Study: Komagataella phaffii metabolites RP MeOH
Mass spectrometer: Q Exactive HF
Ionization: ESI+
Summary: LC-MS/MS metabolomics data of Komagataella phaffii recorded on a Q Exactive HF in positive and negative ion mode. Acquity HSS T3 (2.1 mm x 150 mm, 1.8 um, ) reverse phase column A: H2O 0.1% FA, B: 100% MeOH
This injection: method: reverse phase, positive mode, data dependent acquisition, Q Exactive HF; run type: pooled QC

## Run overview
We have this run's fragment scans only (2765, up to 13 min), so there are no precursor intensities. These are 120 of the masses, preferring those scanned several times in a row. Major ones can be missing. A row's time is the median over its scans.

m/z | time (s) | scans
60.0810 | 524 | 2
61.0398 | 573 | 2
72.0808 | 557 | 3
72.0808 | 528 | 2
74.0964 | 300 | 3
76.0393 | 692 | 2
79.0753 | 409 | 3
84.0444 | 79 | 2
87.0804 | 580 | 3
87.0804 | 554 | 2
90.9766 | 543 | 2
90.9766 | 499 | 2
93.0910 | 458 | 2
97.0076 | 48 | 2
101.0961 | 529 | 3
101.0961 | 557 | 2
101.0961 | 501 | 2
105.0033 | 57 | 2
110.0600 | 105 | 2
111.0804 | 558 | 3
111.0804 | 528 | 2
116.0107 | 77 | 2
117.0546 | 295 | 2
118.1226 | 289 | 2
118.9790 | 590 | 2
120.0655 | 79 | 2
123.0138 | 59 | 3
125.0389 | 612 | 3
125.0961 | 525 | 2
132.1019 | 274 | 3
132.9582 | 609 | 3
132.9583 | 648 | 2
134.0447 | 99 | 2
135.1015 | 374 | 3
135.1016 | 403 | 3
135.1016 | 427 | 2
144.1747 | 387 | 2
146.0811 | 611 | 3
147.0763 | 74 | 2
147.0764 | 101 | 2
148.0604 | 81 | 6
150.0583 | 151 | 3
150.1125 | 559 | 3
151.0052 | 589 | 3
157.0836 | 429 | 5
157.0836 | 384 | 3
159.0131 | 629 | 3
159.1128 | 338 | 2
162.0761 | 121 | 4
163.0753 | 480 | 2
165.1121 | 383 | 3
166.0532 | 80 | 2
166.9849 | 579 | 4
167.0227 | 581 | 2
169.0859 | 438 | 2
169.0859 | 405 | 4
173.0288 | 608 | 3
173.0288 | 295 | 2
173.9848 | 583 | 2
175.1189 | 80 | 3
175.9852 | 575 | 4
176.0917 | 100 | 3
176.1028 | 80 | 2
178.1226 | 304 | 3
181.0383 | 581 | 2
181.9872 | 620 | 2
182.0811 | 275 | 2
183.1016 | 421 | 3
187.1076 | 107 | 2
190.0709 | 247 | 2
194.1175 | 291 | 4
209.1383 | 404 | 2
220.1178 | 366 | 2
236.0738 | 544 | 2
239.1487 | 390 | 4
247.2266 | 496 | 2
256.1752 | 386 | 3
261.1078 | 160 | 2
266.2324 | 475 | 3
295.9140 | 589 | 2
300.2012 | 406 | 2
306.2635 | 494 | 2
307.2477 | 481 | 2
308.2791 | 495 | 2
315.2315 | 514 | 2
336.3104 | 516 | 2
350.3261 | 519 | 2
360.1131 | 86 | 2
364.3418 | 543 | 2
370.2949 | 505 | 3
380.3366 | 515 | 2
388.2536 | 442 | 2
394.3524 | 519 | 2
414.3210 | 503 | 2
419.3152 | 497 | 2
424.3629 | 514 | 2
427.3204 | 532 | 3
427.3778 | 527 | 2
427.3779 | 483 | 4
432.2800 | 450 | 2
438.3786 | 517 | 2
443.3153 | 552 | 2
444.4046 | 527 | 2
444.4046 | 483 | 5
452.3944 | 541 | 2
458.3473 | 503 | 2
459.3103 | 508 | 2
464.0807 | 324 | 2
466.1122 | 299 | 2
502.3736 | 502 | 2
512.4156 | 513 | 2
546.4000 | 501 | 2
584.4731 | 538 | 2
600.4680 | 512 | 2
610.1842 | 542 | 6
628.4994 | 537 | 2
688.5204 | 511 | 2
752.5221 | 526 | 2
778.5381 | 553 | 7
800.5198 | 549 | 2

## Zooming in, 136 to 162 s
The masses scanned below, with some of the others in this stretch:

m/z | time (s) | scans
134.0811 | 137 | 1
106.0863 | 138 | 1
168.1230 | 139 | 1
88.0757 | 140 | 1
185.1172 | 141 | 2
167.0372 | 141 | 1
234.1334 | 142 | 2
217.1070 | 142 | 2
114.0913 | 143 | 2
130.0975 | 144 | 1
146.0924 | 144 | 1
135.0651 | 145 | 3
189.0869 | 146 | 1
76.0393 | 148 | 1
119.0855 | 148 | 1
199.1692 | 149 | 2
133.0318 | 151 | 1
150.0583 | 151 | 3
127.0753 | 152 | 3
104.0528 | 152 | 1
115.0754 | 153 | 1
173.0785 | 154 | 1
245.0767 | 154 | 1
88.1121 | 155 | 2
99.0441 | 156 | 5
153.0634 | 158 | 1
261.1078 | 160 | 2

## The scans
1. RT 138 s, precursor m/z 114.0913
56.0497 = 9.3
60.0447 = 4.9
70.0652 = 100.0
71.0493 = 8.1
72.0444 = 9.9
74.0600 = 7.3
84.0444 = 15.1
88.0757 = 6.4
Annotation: Ion formula C6H12NO+; adduct and structure open.
Peak assignments: m/z 88.0757 C4H10NO+ loss of C2H2; m/z 84.0444 C4H6NO+ loss of C2H6; m/z 74.0600 C3H8NO+ loss of C3H4; m/z 72.0444 C3H6NO+ loss of C3H6; m/z 71.0493 C4H7O+ loss of C2H5N; m/z 70.0652 C4H8N+ loss of C2H4O; m/z 60.0447 C2H6NO+ loss of C4H6; m/z 56.0497 C3H6N+ loss of C3H6O

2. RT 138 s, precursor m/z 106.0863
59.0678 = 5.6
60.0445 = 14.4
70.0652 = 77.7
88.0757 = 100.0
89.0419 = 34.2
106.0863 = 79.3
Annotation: Ion formula C4H12NO2+; adduct and structure open. Possibly formed in the source.
Peak assignments: m/z 106.0863 C4H12NO2+ (precursor); m/z 88.0757 C4H10NO+ loss of H2O; m/z 70.0652 C4H8N+ loss of 2 H2O; m/z 60.0445 C2H6NO+ loss of C2H6O

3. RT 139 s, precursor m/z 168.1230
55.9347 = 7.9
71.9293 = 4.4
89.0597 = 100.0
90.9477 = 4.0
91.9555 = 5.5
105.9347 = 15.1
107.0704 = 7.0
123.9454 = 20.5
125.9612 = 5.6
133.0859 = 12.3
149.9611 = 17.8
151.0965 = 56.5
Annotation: C6H18NO4+; most likely C6H14O4 as [M+NH4]+. No structure assigned.
Ranked candidates for C6H14O4 [M+NH4]+: Triethylene glycol, OCCOCCOCCO 0.50; other 0.50
Peak assignments: m/z 151.0965 C6H15O4+ loss of NH3; m/z 133.0859 C6H13O3+ loss of H2O + NH3; m/z 107.0704 C4H11O3+ loss of C2H7NO; m/z 89.0597 C4H9O2+

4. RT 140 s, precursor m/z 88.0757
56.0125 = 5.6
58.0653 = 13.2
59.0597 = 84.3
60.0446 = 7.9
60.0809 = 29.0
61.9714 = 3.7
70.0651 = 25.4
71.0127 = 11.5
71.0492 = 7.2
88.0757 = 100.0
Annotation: C4H10NO+; most likely C4H9NO as [M+H]+. No structure assigned.

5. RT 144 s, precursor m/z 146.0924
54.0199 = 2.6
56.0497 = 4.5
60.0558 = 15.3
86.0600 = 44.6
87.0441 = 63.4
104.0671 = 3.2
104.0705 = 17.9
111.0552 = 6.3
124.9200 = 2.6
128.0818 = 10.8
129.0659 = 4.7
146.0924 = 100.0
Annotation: Level 2: 4-guanidinobutanoic acid | C5H11N3O2 | [M+H]+ | N=C(N)NCCCC(=O)O.
Peak assignments: m/z 146.0924 C5H12N3O2+ (precursor); m/z 129.0659 C5H9N2O2+ loss of NH3; m/z 128.0818 C5H10N3O+ loss of H2O; m/z 111.0552 C5H7N2O+ loss of H2O + NH3; m/z 104.0705 C4H10NO2+ loss of CH2N2; m/z 87.0441 C4H7O2+ (*CCCC(=O)O); m/z 86.0600 C4H8NO+ loss of CH4N2O

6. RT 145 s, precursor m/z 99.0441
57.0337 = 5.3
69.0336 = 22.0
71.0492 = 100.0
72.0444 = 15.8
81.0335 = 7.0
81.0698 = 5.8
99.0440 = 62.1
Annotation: Ion formula C5H7O2+; adduct and structure open.
Peak assignments: m/z 99.0440 C5H7O2+ (precursor); m/z 81.0335 C5H5O+ loss of H2O; m/z 71.0492 C4H7O+ loss of CO; m/z 69.0336 C4H5O+ loss of CH2O; m/z 57.0337 C3H5O+ loss of C2H2O

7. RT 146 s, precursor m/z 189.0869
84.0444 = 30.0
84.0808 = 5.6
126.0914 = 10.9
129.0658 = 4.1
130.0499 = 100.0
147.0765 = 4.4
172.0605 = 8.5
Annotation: [M+H]+, C7H12N2O4, CC(=O)NC(CCC(N)=O)C(=O)O, Aceglutamide [level 2].
Peak assignments: m/z 172.0605 C7H10NO4+ loss of NH3; m/z 147.0765 C5H11N2O3+ loss of C2H2O; m/z 130.0499 C5H8NO3+ loss of C2H5NO; m/z 129.0658 C5H9N2O2+ loss of C2H4O2; m/z 84.0444 C4H6NO+

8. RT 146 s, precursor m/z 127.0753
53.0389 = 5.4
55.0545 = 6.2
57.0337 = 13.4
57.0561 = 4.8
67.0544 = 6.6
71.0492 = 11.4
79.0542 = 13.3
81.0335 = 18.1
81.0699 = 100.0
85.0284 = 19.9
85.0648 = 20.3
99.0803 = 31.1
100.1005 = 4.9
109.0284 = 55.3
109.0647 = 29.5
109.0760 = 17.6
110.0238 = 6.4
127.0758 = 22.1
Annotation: C7H11O2+; most likely C7H10O2 as [M+H]+. No structure assigned.
Ranked candidates for C7H10O2 [M+H]+: CC1CC(C)C(=O)C1=O 0.09; 2-oxohept-3-enal, CCCC=CC(=O)C=O 0.07; 4-propyl-2H-furan-5-one, CCCC1=CCOC1=O 0.06; 6-hydroxy-2-methylhexa-2,4-dienal, CC(C=O)=CC=CCO 0.04; other 0.74
Peak assignments: m/z 127.0758 C7H11O2+ (precursor); m/z 109.0647 C7H9O+ loss of H2O; m/z 99.0803 C6H11O+ loss of CO; m/z 85.0648 C5H9O+ loss of C2H2O; m/z 85.0284 C4H5O2+ loss of C3H6; m/z 81.0699 C6H9+ loss of CH2O2; m/z 81.0335 C5H5O+ loss of C2H6O; m/z 79.0542 C6H7+ loss of CH4O2; m/z 71.0492 C4H7O+ loss of C3H4O; m/z 67.0544 C5H7+ loss of C2H4O2; m/z 57.0337 C3H5O+ loss of C4H6O; m/z 55.0545 C4H7+ loss of C3H4O2; m/z 53.0389 C4H5+ loss of C3H6O2

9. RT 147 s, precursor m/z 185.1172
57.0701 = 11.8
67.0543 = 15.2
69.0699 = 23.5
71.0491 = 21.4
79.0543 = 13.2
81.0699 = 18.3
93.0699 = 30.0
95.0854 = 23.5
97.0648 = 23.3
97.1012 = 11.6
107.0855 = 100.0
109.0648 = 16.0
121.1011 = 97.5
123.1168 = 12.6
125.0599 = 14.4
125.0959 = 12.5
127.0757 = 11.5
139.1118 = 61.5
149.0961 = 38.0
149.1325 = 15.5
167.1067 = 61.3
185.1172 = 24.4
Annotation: C10H17O3+; most likely C10H16O3 as [M+H]+. No structure assigned.
Peak assignments: m/z 185.1172 C10H17O3+ (precursor); m/z 167.1067 C10H15O2+ loss of H2O; m/z 149.0961 C10H13O+ loss of 2 H2O; m/z 139.1118 C9H15O+ loss of CH2O2; m/z 127.0757 C7H11O2+ loss of C3H6O; m/z 125.0959 C8H13O+ loss of C2H4O2; m/z 125.0599 C7H9O2+ loss of C3H8O; m/z 123.1168 C9H15+ loss of CH2O3; m/z 121.1011 C9H13+ loss of CH2O2 + H2O; m/z 109.0648 C7H9O+ loss of C3H8O2; m/z 107.0855 C8H11+ loss of C2H6O3; m/z 97.1012 C7H13+ loss of C3H4O3; m/z 97.0648 C6H9O+ loss of C4H8O2; m/z 95.0854 C7H11+ loss of C3H6O3; m/z 93.0699 C7H9+ loss of C3H8O3; m/z 81.0699 C6H9+; m/z 79.0543 C6H7+; m/z 71.0491 C4H7O+; m/z 69.0699 C5H9+; m/z 67.0543 C5H7+; m/z 57.0701 C4H9+

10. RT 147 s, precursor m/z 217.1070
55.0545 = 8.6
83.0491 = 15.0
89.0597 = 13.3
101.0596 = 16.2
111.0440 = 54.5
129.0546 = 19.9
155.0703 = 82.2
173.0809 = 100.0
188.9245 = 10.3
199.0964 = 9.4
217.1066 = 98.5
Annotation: Ion formula C10H17O5+; adduct and structure open.
Peak assignments: m/z 217.1066 C10H17O5+ (precursor); m/z 199.0964 C10H15O4+ loss of H2O; m/z 173.0809 C8H13O4+ loss of C2H4O; m/z 155.0703 C8H11O3+ loss of C2H6O2; m/z 129.0546 C6H9O3+ loss of C4H8O2; m/z 111.0440 C6H7O2+; m/z 101.0596 C5H9O2+; m/z 89.0597 C4H9O2+; m/z 83.0491 C5H7O+; m/z 55.0545 C4H7+

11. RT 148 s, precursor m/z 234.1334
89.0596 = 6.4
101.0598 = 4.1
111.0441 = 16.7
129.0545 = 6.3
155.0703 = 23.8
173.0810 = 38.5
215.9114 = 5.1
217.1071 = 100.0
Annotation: Ion formula C10H20NO5+; adduct and structure open.
Peak assignments: m/z 217.1071 C10H17O5+ loss of NH3; m/z 173.0810 C8H13O4+ loss of C2H7NO; m/z 155.0703 C8H11O3+; m/z 129.0545 C6H9O3+; m/z 111.0441 C6H7O2+; m/z 101.0598 C5H9O2+; m/z 89.0596 C4H9O2+

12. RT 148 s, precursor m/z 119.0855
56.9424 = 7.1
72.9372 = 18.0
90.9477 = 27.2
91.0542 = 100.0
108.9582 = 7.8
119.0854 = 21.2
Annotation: Losses from the precursor: C2H4 to 91.0542. Fragments with one fitting formula: 91.0542 C7H7+. Possible markers: 91.0542 (benzyl or tropylium). Ranked ion formulas (unconfirmed): C9H11+ 0.26. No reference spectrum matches.

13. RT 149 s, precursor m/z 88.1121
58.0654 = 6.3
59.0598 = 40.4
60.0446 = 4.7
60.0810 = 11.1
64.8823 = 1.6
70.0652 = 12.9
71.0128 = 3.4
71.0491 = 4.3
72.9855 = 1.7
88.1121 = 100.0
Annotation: C5H14N+; most likely C5H13N as [M+H]+. No structure assigned.

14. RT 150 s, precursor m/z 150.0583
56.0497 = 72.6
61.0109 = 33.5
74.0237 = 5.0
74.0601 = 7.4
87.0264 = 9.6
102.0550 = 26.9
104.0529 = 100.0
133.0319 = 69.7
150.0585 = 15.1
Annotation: Methionine, C5H11NO2S, [M+H]+, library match (level 2). SMILES CSCCC(N)C(=O)O.
Peak assignments: m/z 150.0585 C5H12NO2S+ (precursor); m/z 133.0319 C5H9O2S+ loss of NH3; m/z 104.0529 C4H10NS+ loss of CH2O2; m/z 102.0550 C4H8NO2+ loss of CH4S; m/z 87.0264 C4H7S+ loss of CH5NO2; m/z 74.0601 C3H8NO+ loss of C2H4OS; m/z 74.0237 C2H4NO2+ loss of C3H8S; m/z 61.0109 C2H5S+ loss of C3H7NO2; m/z 56.0497 C3H6N+ loss of C2H6O2S

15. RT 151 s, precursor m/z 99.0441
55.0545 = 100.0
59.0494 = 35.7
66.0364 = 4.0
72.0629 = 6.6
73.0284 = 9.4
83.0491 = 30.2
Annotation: Ion formula C5H7O2+; adduct and structure open.
Peak assignments: m/z 73.0284 C3H5O2+ loss of C2H2; m/z 55.0545 C4H7+ loss of CO2

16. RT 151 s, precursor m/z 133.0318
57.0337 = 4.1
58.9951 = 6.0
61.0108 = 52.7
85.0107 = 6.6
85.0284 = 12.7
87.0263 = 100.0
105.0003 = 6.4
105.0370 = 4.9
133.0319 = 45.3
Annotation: Comes out with scan 14, and together they fit one molecule, C5H11NO2S, as [M+H]+ there and [M+H-NH3]+ here. That would make the ion C5H9O2S+.
Ranked candidates for C5H8O2S [M+H]+: 3-methylsulfanyloxolan-2-one, CSC1CCOC1=O 0.42; other 0.58
Peak assignments: m/z 133.0319 C5H9O2S+ (precursor); m/z 105.0370 C4H9OS+ loss of CO; m/z 105.0003 C3H5O2S+ loss of C2H4; m/z 87.0263 C4H7S+ loss of CH2O2; m/z 85.0284 C4H5O2+ loss of CH4S; m/z 85.0107 C4H5S+ loss of CH4O2; m/z 61.0108 C2H5S+ loss of C3H4O2; m/z 58.9951 C2H3S+ loss of C3H6O2; m/z 57.0337 C3H5O+ loss of C2H4OS

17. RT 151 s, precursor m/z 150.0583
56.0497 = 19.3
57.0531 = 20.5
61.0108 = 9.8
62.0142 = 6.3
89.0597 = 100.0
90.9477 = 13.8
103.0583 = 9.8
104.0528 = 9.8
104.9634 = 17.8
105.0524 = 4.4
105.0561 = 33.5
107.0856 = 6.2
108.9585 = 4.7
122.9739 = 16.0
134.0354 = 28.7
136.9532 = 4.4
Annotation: Tentatively Methionine, CSCCC(N)C(=O)O (C5H11NO2S, [M+H]+). Some main peaks are unassigned, so the spectrum may be mixed.

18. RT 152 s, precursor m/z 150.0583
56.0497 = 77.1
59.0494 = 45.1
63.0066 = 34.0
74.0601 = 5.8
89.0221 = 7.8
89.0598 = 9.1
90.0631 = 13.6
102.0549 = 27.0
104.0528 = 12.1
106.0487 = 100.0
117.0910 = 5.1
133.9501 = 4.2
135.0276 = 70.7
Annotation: Ion formula C5H12NO2S+; adduct and structure open. Some main peaks are unassigned, so the spectrum may be mixed.

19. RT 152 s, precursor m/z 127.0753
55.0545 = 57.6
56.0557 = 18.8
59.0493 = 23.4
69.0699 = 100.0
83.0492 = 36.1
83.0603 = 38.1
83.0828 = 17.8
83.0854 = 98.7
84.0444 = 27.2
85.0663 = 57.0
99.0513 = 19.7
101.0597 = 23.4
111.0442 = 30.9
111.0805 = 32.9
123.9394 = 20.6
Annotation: Ion formula C7H11O2+; adduct and structure open.
Peak assignments: m/z 111.0442 C6H7O2+ loss of CH4; m/z 101.0597 C5H9O2+ loss of C2H2; m/z 83.0854 C6H11+ loss of CO2; m/z 83.0492 C5H7O+ loss of C2H4O; m/z 69.0699 C5H9+ loss of C2H2O2; m/z 59.0493 C3H7O+ loss of C4H4O; m/z 55.0545 C4H7+ loss of C3H4O2

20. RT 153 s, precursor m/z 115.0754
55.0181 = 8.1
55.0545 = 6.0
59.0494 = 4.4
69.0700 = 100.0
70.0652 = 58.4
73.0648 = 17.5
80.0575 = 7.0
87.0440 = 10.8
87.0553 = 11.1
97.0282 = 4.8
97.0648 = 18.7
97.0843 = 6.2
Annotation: Losses from the precursor: H2O to 97.0648, C2H4 to 87.0440, C2H2O to 73.0648, CH2O2 to 69.0700. Fragments with one fitting formula: 97.0648 C6H9O+, 87.0553 C3H7N2O+, 87.0440 C4H7O2+, 73.0648 C4H9O+, 70.0652 C4H8N+, 69.0700 C5H9+, 55.0545 C4H7+, 55.0181 C3H3O+. Possible markers: 70.0652 (proline immonium). Formula: undetermined. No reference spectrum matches.

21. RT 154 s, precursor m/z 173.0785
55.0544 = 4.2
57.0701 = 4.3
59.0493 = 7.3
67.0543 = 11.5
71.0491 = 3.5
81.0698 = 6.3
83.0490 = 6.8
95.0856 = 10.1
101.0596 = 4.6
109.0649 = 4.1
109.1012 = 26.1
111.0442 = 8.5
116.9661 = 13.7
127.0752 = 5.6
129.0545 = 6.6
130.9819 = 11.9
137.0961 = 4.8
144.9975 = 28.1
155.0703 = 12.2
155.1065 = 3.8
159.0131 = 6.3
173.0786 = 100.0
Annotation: Best ion formula, uncertain: C6H14NaO4+.

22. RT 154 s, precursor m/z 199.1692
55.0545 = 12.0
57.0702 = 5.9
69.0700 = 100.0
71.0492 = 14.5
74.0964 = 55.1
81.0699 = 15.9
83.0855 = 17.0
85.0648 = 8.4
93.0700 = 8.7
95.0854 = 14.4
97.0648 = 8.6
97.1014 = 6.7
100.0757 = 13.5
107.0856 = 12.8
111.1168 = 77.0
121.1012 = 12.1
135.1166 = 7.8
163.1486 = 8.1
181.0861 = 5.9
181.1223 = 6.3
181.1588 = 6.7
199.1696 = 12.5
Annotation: C12H23O2+; most likely C12H22O2 as [M+H]+. No structure assigned.
Peak assignments: m/z 199.1696 C12H23O2+ (precursor); m/z 181.1588 C12H21O+ loss of H2O; m/z 163.1486 C12H19+ loss of 2 H2O; m/z 135.1166 C10H15+; m/z 121.1012 C9H13+; m/z 111.1168 C8H15+ loss of C4H8O2; m/z 107.0856 C8H11+; m/z 97.1014 C7H13+; m/z 97.0648 C6H9O+; m/z 95.0854 C7H11+; m/z 93.0700 C7H9+; m/z 85.0648 C5H9O+; m/z 83.0855 C6H11+; m/z 81.0699 C6H9+; m/z 71.0492 C4H7O+; m/z 69.0700 C5H9+; m/z 57.0702 C4H9+; m/z 55.0545 C4H7+

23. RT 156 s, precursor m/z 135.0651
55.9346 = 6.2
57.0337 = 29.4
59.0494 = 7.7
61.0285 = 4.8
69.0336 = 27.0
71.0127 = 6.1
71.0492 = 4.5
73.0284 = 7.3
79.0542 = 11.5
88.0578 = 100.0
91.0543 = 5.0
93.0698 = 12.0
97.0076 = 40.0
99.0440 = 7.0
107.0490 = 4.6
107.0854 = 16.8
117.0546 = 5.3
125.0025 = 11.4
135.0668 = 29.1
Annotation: C5H11O4+; most likely C5H10O4 as [M+H]+. No structure assigned. Some main peaks are unassigned, so the spectrum may be mixed.

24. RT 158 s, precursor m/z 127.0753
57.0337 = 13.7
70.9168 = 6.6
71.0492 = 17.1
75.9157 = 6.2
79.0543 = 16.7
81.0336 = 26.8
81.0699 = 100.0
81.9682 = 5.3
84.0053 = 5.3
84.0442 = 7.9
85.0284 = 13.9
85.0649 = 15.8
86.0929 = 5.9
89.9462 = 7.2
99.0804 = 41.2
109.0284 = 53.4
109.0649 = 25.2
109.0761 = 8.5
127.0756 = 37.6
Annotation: C7H11O2+; most likely C7H10O2 as [M+H]+. No structure assigned.
Ranked candidates for C7H10O2 [M+H]+: CC1CC(C)C(=O)C1=O 0.09; 2-oxohept-3-enal, CCCC=CC(=O)C=O 0.07; 4-propyl-2H-furan-5-one, CCCC1=CCOC1=O 0.06; 6-hydroxy-2-methylhexa-2,4-dienal, CC(C=O)=CC=CCO 0.04; other 0.74
Peak assignments: m/z 127.0756 C7H11O2+ (precursor); m/z 109.0649 C7H9O+ loss of H2O; m/z 99.0804 C6H11O+ loss of CO; m/z 85.0649 C5H9O+ loss of C2H2O; m/z 85.0284 C4H5O2+ loss of C3H6; m/z 81.0699 C6H9+ loss of CH2O2; m/z 81.0336 C5H5O+ loss of C2H6O; m/z 79.0543 C6H7+ loss of CH4O2; m/z 71.0492 C4H7O+ loss of C3H4O; m/z 57.0337 C3H5O+ loss of C4H6O

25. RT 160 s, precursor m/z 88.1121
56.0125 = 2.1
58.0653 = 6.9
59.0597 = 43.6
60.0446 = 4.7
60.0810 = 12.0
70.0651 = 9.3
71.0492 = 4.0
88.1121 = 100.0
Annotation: C5H14N+; most likely C5H13N as [M+H]+. No structure assigned.

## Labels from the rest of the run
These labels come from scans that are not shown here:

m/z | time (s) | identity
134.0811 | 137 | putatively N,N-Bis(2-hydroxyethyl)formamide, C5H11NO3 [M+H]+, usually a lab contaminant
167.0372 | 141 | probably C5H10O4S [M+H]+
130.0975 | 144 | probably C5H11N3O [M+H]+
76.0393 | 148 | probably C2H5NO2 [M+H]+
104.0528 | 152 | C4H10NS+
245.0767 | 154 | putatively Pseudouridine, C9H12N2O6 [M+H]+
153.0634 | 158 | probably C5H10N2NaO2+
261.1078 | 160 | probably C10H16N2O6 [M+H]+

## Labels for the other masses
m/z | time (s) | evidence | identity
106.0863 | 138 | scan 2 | C4H12NO2+
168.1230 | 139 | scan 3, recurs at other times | probably C6H14O4 [M+NH4]+ (perhaps background, or a peak's tail)
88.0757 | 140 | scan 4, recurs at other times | probably C4H9NO [M+H]+ (perhaps background, or a peak's tail)
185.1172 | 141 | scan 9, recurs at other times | probably C10H16O3 [M+H]+ (perhaps background, or a peak's tail)
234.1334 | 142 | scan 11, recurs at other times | C10H20NO5+ (perhaps background, or a peak's tail)
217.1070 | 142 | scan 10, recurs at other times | C10H17O5+ (perhaps background, or a peak's tail)
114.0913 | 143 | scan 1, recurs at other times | C6H12NO+ (perhaps background, or a peak's tail)
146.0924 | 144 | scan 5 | putatively 4-guanidinobutanoic acid, C5H11N3O2 [M+H]+
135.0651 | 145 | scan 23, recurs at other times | probably C5H10O4 [M+H]+ (the spectrum may be mixed) (perhaps background, or a peak's tail)
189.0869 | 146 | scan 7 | putatively Aceglutamide, C7H12N2O4 [M+H]+
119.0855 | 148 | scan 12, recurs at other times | unknown (perhaps background, or a peak's tail)
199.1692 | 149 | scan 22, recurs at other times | probably C12H22O2 [M+H]+ (perhaps background, or a peak's tail)
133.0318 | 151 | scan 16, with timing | probably [M+H-NH3]+ of the molecule that gives 150.0583 (putatively Methionine)
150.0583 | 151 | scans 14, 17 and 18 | putatively Methionine, C5H11NO2S [M+H]+
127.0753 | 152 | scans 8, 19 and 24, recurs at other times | probably C7H10O2 [M+H]+ (perhaps background, or a peak's tail)
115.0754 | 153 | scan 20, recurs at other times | unknown (perhaps background, or a peak's tail)
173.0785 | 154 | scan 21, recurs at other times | tentatively C6H14NaO4+ (perhaps background, or a peak's tail)
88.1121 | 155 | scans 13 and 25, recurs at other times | probably C5H13N [M+H]+ (perhaps background, or a peak's tail)
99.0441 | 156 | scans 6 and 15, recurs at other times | C5H7O2+ (perhaps background, or a peak's tail)

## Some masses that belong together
- At 151 s, 2 masses probably come from one molecule, putatively Methionine (C5H11NO2S): 150.0583 [M+H]+ and 133.0318 [M+H-NH3]+.